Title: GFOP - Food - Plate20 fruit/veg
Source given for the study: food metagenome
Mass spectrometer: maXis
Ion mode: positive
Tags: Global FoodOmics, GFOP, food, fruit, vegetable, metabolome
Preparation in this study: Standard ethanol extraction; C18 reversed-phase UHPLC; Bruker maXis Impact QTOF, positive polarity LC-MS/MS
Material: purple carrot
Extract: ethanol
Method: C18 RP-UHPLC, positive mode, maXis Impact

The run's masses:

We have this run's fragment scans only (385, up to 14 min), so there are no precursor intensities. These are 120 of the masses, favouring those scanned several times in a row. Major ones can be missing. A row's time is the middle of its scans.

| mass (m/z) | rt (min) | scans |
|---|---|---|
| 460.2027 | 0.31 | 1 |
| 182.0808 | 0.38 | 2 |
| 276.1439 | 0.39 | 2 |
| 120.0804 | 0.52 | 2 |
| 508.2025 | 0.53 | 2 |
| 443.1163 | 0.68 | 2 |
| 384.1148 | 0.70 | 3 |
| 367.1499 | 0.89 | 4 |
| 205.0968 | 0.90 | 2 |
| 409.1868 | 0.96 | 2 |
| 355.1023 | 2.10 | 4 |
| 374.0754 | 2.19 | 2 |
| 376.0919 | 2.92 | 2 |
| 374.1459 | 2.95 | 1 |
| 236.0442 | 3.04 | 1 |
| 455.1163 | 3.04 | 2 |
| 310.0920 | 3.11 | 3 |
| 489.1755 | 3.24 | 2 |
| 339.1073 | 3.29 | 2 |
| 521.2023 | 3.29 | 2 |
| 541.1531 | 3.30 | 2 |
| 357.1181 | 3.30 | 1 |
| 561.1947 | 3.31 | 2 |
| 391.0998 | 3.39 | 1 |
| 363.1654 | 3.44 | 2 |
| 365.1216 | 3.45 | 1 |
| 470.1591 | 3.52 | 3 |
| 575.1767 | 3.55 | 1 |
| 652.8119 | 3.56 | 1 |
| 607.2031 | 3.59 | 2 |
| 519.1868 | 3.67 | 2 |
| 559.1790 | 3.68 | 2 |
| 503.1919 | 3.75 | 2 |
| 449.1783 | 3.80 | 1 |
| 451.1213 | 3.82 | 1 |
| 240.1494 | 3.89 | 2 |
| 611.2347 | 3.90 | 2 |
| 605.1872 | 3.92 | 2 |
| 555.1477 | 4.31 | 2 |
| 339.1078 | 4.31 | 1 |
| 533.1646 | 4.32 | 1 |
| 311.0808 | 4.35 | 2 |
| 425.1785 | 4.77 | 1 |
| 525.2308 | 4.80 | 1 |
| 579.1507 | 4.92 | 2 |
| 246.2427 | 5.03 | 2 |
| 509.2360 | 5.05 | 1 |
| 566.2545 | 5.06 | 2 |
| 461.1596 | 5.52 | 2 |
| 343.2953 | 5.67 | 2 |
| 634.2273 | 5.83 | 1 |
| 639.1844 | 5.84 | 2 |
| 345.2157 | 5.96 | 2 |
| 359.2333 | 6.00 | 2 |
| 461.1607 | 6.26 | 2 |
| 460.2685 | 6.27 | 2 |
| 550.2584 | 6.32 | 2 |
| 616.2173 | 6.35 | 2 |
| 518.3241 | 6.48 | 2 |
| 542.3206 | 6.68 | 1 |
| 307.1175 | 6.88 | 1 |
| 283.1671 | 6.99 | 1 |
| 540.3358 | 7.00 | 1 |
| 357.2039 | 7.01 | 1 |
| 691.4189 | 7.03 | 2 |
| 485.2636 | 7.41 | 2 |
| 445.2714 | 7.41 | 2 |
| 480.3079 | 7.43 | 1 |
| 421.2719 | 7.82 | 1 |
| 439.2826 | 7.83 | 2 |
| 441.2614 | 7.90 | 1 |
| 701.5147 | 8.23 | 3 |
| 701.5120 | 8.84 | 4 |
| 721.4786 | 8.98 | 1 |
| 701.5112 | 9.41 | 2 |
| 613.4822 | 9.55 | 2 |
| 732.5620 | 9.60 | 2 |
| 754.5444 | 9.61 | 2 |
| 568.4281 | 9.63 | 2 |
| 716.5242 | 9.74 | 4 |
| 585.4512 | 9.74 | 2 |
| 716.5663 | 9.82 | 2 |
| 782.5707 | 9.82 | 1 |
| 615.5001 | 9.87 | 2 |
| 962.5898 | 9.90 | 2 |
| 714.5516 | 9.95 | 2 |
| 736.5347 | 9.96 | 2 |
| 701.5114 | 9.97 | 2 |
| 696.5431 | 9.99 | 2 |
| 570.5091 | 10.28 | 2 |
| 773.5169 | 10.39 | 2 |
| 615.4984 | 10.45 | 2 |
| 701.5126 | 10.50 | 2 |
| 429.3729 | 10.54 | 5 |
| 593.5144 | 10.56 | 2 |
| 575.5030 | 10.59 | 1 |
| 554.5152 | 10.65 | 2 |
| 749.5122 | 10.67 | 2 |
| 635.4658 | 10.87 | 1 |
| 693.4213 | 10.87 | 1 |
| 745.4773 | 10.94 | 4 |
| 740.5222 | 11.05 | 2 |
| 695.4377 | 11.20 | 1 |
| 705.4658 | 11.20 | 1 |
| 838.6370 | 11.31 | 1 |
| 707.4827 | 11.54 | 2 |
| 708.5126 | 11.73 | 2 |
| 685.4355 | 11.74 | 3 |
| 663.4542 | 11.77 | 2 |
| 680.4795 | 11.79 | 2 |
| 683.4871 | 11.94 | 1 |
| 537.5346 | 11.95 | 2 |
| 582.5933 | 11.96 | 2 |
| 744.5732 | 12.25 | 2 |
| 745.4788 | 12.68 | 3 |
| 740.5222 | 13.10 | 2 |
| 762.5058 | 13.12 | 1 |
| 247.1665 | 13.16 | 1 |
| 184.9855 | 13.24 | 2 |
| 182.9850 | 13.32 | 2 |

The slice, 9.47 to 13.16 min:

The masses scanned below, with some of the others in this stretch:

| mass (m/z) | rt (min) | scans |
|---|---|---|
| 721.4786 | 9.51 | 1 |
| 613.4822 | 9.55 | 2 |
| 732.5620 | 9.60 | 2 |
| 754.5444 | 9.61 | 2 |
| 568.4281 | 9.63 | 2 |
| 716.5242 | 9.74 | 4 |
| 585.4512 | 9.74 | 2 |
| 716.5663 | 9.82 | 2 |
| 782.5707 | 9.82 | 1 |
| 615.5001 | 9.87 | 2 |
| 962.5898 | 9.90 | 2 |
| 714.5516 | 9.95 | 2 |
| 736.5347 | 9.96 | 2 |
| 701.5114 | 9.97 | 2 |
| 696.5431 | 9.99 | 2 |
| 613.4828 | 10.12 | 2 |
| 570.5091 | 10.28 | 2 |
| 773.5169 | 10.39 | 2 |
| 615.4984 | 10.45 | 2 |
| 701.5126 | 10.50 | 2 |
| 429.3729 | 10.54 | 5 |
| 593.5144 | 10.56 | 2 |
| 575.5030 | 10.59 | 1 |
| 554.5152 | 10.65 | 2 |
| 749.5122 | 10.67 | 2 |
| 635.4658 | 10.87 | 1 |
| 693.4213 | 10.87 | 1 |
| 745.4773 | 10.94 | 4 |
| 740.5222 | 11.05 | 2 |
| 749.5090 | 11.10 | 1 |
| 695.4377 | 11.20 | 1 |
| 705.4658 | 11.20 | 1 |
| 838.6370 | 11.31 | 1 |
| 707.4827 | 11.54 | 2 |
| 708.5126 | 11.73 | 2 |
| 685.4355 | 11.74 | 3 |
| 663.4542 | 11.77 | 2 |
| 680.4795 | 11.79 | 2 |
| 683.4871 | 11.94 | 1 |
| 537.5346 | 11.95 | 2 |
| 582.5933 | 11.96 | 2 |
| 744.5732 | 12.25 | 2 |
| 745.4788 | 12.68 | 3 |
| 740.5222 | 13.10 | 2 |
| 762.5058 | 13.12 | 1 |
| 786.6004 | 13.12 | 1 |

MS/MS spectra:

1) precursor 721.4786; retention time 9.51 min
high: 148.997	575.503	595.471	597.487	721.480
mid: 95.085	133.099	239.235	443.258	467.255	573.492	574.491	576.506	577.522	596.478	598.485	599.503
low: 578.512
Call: [M+Na]+ of C39H71O8P: CCC=CCC=CCC=CCCCCCCCC(=O)OC(COC(=O)CCCCCCCCCCCCCCC)COP(=O)(O)OCC, or an isomer much like it. Estimated probability 0.92. Likely class: Glycerophospholipids.
Fragment ions: 95.085: C7H11+ | 148.997: C2H7NaO4P+ | 239.235: C16H31O+ | 443.258: C23H40O6P+ | 577.522: C37H69O4+ | 597.487: C37H66NaO4+ | 599.503: C37H68NaO4+ | 721.480: C39H71NaO8P+ precursor
Chance of each structure for C39H71O8P [M+Na]+: CCC=CCC=CCC=CCCCCCCCC(=O)OC(COC(=O)CCCCCCCCCCCCCCC)COP(=O)(O)OCC, p=0.44 | CCCC=CCC=CCCCCCCCC(=O)OC(COC(=O)CCCCCCCC=CCCCCCCCC)COP(=O)(O)OCC, p=0.04 | CCC=CCC=CCC=CCCCCCCCCCC(=O)OC(COC(=O)CCCCCCCCCCCCC)COP(=O)(O)OCC, p=0.03 | none of these, p=0.49

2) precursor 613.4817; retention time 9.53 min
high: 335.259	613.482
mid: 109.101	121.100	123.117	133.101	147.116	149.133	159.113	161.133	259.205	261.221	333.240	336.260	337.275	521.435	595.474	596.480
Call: Likely formula C39H64O5 ([M+H]+, ion C39H65O5+). Estimated probability 0.92.
Fragment ions: 109.101: C8H13+ | 121.100: C9H13+ | 123.117: C9H15+ | 133.101: C10H13+ | 149.133: C11H17+ | 259.205: C18H27O+ | 261.221: C18H29O+ | 333.240: C21H33O3+ | 335.259: C21H35O3+ | 337.275: C21H37O3+ | 521.435: C36H57O2+ (loss of C3H8O3) | 595.474: C39H63O4+ (loss of H2O) | 613.482: C39H65O5+ precursor

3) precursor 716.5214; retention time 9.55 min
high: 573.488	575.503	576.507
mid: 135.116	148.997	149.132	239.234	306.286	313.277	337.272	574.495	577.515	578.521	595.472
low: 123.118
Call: Lipid: PE 34:2 (C39H74NO8P, [M+H]+).
Fragment ions: 149.132: C11H17+ | 337.272: C21H37O3+ | 573.488: C37H65O4+ | 574.495: C33H69NO4P+ | 575.503: C37H67O4+ | 577.515: C37H69O4+

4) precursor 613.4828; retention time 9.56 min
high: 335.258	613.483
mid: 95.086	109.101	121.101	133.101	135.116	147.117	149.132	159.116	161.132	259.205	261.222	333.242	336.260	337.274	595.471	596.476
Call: Composition C39H65O5+; not identified further. Estimated probability 1.00.
Fragment ions: 95.086: C7H11+ | 109.101: C8H13+ | 121.101: C9H13+ | 133.101: C10H13+ | 135.116: C10H15+ | 147.117: C11H15+ | 149.132: C11H17+ | 159.116: C12H15+ | 161.132: C12H17+ | 259.205: C18H27O+ | 261.222: C18H29O+ | 333.242: C21H33O3+ | 335.258: C21H35O3+ | 337.274: C21H37O3+ | 595.471: C39H63O4+ (loss of H2O) | 596.476: C39H64O4+• | 613.483: C39H65O5+ precursor

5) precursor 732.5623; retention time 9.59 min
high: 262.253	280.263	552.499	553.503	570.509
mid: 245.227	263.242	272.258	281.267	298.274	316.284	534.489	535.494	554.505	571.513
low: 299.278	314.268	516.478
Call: Likely formula C40H77NO10 ([M+H]+, ion C40H78NO10+). Estimated probability 0.99.
Fragment ions: 245.227: C18H29+ | 262.253: C18H32N+ | 272.258: C16H34NO2+ | 280.263: C18H34NO+ | 298.274: C18H36NO2+ | 316.284: C18H38NO3+ | 534.489: C34H64NO3+ | 552.499: C34H66NO4+ | 570.509: C34H68NO5+

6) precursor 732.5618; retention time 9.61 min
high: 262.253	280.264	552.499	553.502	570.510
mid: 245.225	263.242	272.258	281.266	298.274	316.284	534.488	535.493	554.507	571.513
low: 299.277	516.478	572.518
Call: Likely formula C40H77NO10 ([M+H]+, ion C40H78NO10+). Estimated probability 0.99.
Fragment ions: 245.225: C18H29+ | 262.253: C18H32N+ | 272.258: C16H34NO2+ | 280.264: C18H34NO+ | 298.274: C18H36NO2+ | 316.284: C18H38NO3+ | 534.488: C34H64NO3+ | 552.499: C34H66NO4+ | 570.510: C34H68NO5+

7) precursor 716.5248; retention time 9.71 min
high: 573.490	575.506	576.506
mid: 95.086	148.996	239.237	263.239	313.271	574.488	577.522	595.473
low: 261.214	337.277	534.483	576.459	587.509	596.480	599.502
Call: Level 3: PE 34:2 | C39H74NO8P | [M+H]+.
Fragment ions: 95.086: C7H11+ | 239.237: C16H31O+ | 573.490: C37H65O4+ | 575.506: C37H67O4+ | 577.522: C37H69O4+ | 595.473: C35H66NO4P+•

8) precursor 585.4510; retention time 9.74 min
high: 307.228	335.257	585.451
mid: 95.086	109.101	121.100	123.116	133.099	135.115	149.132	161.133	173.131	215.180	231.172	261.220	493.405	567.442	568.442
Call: Best ion formula, uncertain: C37H61O5+.
Fragment ions: 95.086: C7H11+ | 109.101: C8H13+ | 149.132: C11H17+ | 161.133: C12H17+ | 173.131: C13H17+ | 215.180: C16H23+ | 261.220: C18H29O+ | 307.228: C19H31O3+ | 335.257: C21H35O3+ | 493.405: C34H53O2+ (loss of C3H8O3) | 567.442: C37H59O4+ (loss of H2O) | 585.451: C37H61O5+ precursor

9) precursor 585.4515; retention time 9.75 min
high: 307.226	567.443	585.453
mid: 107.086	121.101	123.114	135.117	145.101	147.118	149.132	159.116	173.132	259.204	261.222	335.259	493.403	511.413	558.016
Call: Composition C37H61O5+; not identified further. Estimated probability 1.00.
Fragment ions: 107.086: C8H11+ | 121.101: C9H13+ | 135.117: C10H15+ | 145.101: C11H13+ | 149.132: C11H17+ | 159.116: C12H15+ | 173.132: C13H17+ | 261.222: C18H29O+ | 307.226: C19H31O3+ | 335.259: C21H35O3+ | 493.403: C34H53O2+ (loss of C3H8O3) | 511.413: C34H55O3+ (loss of C3H6O2) | 567.443: C37H59O4+ (loss of H2O) | 585.453: C37H61O5+ precursor

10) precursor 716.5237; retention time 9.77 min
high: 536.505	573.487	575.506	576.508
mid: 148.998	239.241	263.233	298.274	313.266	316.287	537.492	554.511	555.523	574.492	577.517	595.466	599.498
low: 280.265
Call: Lipid: PE 34:2 (C39H74NO8P, [M+H]+).
Fragment ions: 280.265: C18H34NO+ | 298.274: C18H36NO2+ | 536.505: C34H66NO3+ | 554.511: C34H68NO4+ | 573.487: C37H65O4+ | 575.506: C37H67O4+ | 577.517: C37H69O4+ | 595.466: C32H68O7P+

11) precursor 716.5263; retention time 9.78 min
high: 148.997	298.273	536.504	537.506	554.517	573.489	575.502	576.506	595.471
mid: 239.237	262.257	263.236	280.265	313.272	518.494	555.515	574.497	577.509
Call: phosphatidylethanolamine; PE 34:2; C39H74NO8P; [M+H]+.
Fragment ions: 239.237: C16H31O+ | 263.236: C18H31O+ | 280.265: C18H34NO+ | 298.273: C18H36NO2+ | 313.272: C19H37O3+ | 518.494: C34H64NO2+ | 536.504: C34H66NO3+ | 554.517: C34H68NO4+ | 555.515: C38H67O2+ | 573.489: C37H65O4+ | 574.497: C33H69NO4P+ | 575.502: C37H67O4+ | 595.471: C32H68O7P+

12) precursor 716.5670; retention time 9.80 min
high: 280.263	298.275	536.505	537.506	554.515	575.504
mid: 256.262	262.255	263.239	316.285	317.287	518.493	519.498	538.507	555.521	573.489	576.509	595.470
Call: Likely formula C40H77NO9 ([M+H]+, ion C40H78NO9+). Estimated probability 0.98.
Fragment ions: 256.262: C16H34NO+ | 280.263: C18H34NO+ | 298.275: C18H36NO2+ | 316.285: C18H38NO3+ | 518.493: C34H64NO2+ | 536.505: C34H66NO3+ | 554.515: C34H68NO4+ | 573.489: C37H65O4+ | 575.504: C37H67O4+

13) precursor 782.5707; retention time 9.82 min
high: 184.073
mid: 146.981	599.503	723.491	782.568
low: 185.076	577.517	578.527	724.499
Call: Composition C42H82NNaO8P+; not identified further. Estimated probability 0.97. Likely class: Glycerophospholipids.
Fragment ions: 146.981: C2H5NaO4P+ | 723.491: C39H73NaO8P+ (loss of C3H9N) | 782.568: C42H82NNaO8P+ precursor

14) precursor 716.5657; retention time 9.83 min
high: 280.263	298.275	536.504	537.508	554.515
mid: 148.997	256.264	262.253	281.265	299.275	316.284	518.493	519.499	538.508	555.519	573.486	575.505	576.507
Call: Likely formula C40H77NO9 ([M+H]+, ion C40H78NO9+). Estimated probability 0.98.
Fragment ions: 256.264: C16H34NO+ | 262.253: C18H32N+ | 280.263: C18H34NO+ | 298.275: C18H36NO2+ | 316.284: C18H38NO3+ | 518.493: C34H64NO2+ | 536.504: C34H66NO3+ | 554.515: C34H68NO4+ | 573.486: C37H65O4+ | 575.505: C37H67O4+

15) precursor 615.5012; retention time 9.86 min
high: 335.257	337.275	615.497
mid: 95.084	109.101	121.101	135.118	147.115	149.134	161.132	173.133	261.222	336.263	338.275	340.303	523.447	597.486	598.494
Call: Best ion formula, uncertain: C39H67O5+.
Fragment ions: 109.101: C8H13+ | 121.101: C9H13+ | 161.132: C12H17+ | 173.133: C13H17+ | 261.222: C18H29O+ | 335.257: C21H35O3+ | 337.275: C21H37O3+ | 597.486: C39H65O4+ (loss of H2O) | 598.494: C39H66O4+• | 615.497: C39H67O5+ precursor

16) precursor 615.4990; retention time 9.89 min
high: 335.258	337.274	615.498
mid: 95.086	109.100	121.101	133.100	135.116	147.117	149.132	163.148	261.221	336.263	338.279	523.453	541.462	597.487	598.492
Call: Composition C39H67O5+; not identified further. Estimated probability 1.00.
Fragment ions: 95.086: C7H11+ | 109.100: C8H13+ | 121.101: C9H13+ | 133.100: C10H13+ | 135.116: C10H15+ | 147.117: C11H15+ | 149.132: C11H17+ | 163.148: C12H19+ | 261.221: C18H29O+ | 335.258: C21H35O3+ | 337.274: C21H37O3+ | 523.453: C36H59O2+ (loss of C3H8O3) | 541.462: C36H61O3+ (loss of C3H6O2) | 597.487: C39H65O4+ (loss of H2O) | 615.498: C39H67O5+ precursor

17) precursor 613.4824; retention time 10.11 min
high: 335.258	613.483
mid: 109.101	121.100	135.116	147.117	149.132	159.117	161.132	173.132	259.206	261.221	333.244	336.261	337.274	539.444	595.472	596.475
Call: Composition C39H65O5+; not identified further. Estimated probability 1.00.
Fragment ions: 109.101: C8H13+ | 121.100: C9H13+ | 135.116: C10H15+ | 147.117: C11H15+ | 149.132: C11H17+ | 159.117: C12H15+ | 161.132: C12H17+ | 173.132: C13H17+ | 259.206: C18H27O+ | 261.221: C18H29O+ | 333.244: C21H33O3+ | 335.258: C21H35O3+ | 337.274: C21H37O3+ | 539.444: C36H59O3+ (loss of C3H6O2) | 595.472: C39H63O4+ (loss of H2O) | 613.483: C39H65O5+ precursor

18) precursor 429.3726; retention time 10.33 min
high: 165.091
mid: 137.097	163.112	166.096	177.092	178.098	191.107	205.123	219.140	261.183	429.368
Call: Composition C29H49O2+; not identified further. Estimated probability 0.98.
Fragment ions: 137.097: C9H13O+ | 163.112: C11H15O+ | 165.091: C10H13O2+ | 191.107: C12H15O2+ | 205.123: C13H17O2+ | 261.183: C17H25O2+ | 429.368: C29H49O2+ precursor
Chance of each structure for C29H48O2 [M+H]+: Cc1c(C)c2c(c(C)c1O)CCC(C)(C=CCC(C)CCCC(C)CCCC(C)C)O2, p=0.26 | none of these, p=0.74

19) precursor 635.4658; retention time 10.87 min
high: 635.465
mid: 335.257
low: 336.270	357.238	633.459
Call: Best ion formula, uncertain: C39H64NaO5+.
Fragment ions: 357.238: C21H34NaO3+

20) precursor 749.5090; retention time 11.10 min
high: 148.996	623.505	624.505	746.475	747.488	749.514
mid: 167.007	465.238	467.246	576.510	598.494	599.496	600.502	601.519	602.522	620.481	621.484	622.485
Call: Composition C41H75NaO8P+; not identified further.

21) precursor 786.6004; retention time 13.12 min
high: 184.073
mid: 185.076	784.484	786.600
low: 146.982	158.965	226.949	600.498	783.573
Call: Composition C44H85NO8P+; not identified further. This scan alone may not settle the call. Estimated probability 0.98.
Fragment ions: 184.073: C5H15NO4P+ | 786.600: C44H85NO8P+ precursor

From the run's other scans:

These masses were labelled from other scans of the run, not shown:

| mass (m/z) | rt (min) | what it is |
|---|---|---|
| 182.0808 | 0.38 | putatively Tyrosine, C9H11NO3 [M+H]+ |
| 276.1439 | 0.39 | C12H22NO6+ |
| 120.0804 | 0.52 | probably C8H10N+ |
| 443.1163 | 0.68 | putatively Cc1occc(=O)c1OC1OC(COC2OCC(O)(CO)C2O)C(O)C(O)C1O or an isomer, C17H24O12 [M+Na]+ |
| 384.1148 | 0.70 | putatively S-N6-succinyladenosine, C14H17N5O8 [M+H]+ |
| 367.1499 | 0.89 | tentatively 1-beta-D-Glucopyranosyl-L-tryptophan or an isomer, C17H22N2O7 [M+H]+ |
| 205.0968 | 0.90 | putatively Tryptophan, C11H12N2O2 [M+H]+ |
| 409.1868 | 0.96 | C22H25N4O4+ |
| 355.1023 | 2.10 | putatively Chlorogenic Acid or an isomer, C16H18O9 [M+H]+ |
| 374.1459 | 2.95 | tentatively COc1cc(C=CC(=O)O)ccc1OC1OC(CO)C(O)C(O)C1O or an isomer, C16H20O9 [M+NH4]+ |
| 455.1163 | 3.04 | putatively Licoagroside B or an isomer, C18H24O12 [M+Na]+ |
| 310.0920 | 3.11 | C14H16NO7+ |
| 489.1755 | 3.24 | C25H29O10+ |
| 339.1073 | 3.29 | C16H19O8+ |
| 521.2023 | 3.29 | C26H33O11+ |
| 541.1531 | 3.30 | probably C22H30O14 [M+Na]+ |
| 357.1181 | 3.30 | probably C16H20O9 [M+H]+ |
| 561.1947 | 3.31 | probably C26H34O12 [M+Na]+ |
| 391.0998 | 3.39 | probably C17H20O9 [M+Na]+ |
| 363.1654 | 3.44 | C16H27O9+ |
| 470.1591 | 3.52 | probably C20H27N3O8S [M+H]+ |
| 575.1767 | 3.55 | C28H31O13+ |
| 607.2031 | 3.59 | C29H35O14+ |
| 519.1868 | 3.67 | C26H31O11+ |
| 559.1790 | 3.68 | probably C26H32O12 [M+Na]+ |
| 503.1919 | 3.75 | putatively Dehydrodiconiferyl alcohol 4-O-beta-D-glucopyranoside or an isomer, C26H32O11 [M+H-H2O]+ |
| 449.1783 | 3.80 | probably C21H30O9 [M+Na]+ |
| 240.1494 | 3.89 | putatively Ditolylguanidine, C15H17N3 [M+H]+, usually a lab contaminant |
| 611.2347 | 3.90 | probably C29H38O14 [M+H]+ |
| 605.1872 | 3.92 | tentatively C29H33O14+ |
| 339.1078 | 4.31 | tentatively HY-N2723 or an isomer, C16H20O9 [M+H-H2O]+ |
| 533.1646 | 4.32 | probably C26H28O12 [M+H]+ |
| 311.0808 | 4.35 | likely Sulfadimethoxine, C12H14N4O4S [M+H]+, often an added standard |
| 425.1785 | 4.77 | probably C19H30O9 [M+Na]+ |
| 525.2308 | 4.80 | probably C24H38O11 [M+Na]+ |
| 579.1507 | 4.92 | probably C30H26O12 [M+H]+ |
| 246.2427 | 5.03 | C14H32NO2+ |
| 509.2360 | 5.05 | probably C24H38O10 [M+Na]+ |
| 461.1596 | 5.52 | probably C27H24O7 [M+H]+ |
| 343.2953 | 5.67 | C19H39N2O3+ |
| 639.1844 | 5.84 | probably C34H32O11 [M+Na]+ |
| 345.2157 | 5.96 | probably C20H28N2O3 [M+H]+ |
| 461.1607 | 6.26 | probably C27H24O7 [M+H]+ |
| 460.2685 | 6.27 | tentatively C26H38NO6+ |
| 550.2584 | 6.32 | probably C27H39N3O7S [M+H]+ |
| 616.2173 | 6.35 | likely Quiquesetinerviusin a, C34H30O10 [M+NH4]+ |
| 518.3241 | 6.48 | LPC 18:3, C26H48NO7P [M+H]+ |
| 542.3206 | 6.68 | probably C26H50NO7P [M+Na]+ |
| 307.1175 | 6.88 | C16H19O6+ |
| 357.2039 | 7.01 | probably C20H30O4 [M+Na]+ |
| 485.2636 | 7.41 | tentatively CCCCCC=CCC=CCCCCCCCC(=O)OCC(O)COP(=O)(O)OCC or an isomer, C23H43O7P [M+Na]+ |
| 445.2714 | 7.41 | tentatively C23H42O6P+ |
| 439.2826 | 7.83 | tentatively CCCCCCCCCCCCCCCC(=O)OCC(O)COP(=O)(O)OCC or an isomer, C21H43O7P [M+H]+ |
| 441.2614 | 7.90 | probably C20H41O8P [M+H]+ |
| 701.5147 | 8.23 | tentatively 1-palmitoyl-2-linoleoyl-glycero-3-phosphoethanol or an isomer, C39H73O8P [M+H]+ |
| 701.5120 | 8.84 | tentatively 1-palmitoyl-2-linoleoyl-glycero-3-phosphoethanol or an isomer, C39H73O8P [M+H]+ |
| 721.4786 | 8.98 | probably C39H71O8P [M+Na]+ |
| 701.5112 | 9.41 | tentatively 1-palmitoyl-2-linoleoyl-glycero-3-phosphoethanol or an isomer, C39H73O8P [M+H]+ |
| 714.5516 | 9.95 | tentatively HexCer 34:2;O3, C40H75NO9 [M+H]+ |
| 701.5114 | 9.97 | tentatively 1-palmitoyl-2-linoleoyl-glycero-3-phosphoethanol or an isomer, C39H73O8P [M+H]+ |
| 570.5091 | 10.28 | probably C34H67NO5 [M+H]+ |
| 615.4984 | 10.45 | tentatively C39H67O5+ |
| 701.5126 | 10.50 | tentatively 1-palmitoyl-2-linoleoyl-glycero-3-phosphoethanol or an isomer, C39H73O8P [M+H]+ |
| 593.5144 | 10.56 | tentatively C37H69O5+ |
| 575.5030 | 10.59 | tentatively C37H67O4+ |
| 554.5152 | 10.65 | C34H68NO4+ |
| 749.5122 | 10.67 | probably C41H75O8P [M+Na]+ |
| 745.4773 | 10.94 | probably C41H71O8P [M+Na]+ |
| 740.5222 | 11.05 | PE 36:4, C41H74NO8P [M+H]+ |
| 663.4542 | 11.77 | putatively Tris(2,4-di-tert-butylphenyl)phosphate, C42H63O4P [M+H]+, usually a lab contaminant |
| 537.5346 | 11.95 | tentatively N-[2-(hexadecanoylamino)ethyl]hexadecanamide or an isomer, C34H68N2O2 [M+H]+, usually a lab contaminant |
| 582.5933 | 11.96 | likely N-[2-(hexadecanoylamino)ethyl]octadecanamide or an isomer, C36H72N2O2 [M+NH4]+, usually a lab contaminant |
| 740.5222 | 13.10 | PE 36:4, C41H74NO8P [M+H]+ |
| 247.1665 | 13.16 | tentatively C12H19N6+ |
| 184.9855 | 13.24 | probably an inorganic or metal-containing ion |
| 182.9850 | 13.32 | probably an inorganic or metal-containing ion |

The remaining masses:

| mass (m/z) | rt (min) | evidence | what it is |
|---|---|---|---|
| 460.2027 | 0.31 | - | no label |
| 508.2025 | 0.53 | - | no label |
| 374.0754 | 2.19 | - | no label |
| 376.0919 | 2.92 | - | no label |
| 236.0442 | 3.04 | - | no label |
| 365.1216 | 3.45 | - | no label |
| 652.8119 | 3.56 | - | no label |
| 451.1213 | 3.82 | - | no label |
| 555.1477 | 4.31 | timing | probably [M+Na]+ of the molecule that gives 533.1646 (C26H28O12) |
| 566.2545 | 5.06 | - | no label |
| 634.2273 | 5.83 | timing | probably [M+NH4]+ of the molecule that gives 639.1844 (C34H32O11) |
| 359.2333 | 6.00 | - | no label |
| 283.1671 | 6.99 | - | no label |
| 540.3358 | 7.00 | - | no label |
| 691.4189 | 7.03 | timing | probably [2M+Na]+ of the molecule that gives 357.2039 (C20H30O4) |
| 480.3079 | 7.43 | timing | probably [M+NH4]+ of the molecule that gives 485.2636 (tentatively CCCCCC=CCC=CCCCCCCCC(=O)OCC(O)COP(=O)(O)OCC or an isomer) |
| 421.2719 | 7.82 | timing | probably [M+H-H2O]+ of the molecule that gives 439.2826 (tentatively CCCCCCCCCCCCCCCC(=O)OCC(O)COP(=O)(O)OCC or an isomer) |
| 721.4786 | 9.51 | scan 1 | CCC=CCC=CCC=CCCCCCCCC(=O)OC(COC(=O)CCCCCCCCCCCCCCC)COP(=O)(O)OCC or an isomer, C39H71O8P [M+Na]+ |
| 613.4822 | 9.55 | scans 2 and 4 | probably C39H64O5 [M+H]+ |
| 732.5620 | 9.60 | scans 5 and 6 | probably C40H77NO10 [M+H]+ |
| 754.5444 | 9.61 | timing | probably [M+Na]+ of the molecule that gives 732.5620 (C40H77NO10) |
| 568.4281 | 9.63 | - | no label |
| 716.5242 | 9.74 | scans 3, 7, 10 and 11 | PE 34:2, C39H74NO8P [M+H]+ |
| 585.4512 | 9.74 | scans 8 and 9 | tentatively C37H61O5+ |
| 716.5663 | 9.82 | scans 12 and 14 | probably C40H77NO9 [M+H]+ |
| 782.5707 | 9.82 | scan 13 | C42H82NNaO8P+ |
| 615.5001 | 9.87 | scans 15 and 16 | tentatively C39H67O5+ |
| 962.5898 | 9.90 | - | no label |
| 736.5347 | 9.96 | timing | probably [M+Na]+ of the molecule that gives 714.5516 (tentatively HexCer 34:2;O3) |
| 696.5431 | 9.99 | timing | probably [M+H-H2O]+ of the molecule that gives 714.5516 (tentatively HexCer 34:2;O3) |
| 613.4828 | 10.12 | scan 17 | C39H65O5+ |
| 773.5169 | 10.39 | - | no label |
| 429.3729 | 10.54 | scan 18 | C29H49O2+ |
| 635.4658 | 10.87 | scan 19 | tentatively C39H64NaO5+ |
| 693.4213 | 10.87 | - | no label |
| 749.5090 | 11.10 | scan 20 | probably C41H75NaO8P+ |
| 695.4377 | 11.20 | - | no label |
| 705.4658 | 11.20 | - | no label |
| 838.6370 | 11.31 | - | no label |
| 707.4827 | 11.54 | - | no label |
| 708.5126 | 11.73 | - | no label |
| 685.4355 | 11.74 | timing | probably [M+Na]+ of the molecule that gives 663.4542 (putatively Tris(2,4-di-tert-butylphenyl)phosphate), usually a lab contaminant |
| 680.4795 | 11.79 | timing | probably [M+NH4]+ of the molecule that gives 663.4542 (putatively Tris(2,4-di-tert-butylphenyl)phosphate), usually a lab contaminant |
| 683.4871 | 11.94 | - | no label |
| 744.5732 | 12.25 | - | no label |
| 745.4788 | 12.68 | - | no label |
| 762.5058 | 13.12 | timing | probably [M+Na]+ of the molecule that gives 740.5222 (PE 36:4) |
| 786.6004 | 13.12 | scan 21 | probably C44H85NO8P+ |

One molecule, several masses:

- At 4.32 min, 2 masses probably come from one molecule, C26H28O12: 533.1646 [M+H]+ and 555.1477 [M+Na]+.
- At 5.84 min, 2 masses probably come from one molecule, C34H32O11: 639.1844 [M+Na]+ and 634.2273 [M+NH4]+.
- At 7.01 min, 2 masses probably come from one molecule, C20H30O4: 357.2039 [M+Na]+ and 691.4189 [2M+Na]+.
- At 7.41 min, 2 masses probably come from one molecule, tentatively CCCCCC=CCC=CCCCCCCCC(=O)OCC(O)COP(=O)(O)OCC or an isomer (C23H43O7P): 485.2636 [M+Na]+ and 480.3079 [M+NH4]+.
- At 7.83 min, 2 masses probably come from one molecule, tentatively CCCCCCCCCCCCCCCC(=O)OCC(O)COP(=O)(O)OCC or an isomer (C21H43O7P): 439.2826 [M+H]+ and 421.2719 [M+H-H2O]+.
- At 9.60 min, 2 masses probably come from one molecule, C40H77NO10: 732.5620 [M+H]+ and 754.5444 [M+Na]+.
- At 9.95 min, 3 masses probably come from one molecule, tentatively HexCer 34:2;O3 (C40H75NO9): 714.5516 [M+H]+, 736.5347 [M+Na]+ and 696.5431 [M+H-H2O]+.
- At 11.77 min, 3 masses probably come from one molecule, putatively Tris(2,4-di-tert-butylphenyl)phosphate (C42H63O4P), usually a lab contaminant: 663.4542 [M+H]+, 685.4355 [M+Na]+ and 680.4795 [M+NH4]+.
- At 13.10 min, 2 masses probably come from one molecule, PE 36:4 (C41H74NO8P): 740.5222 [M+H]+ and 762.5058 [M+Na]+.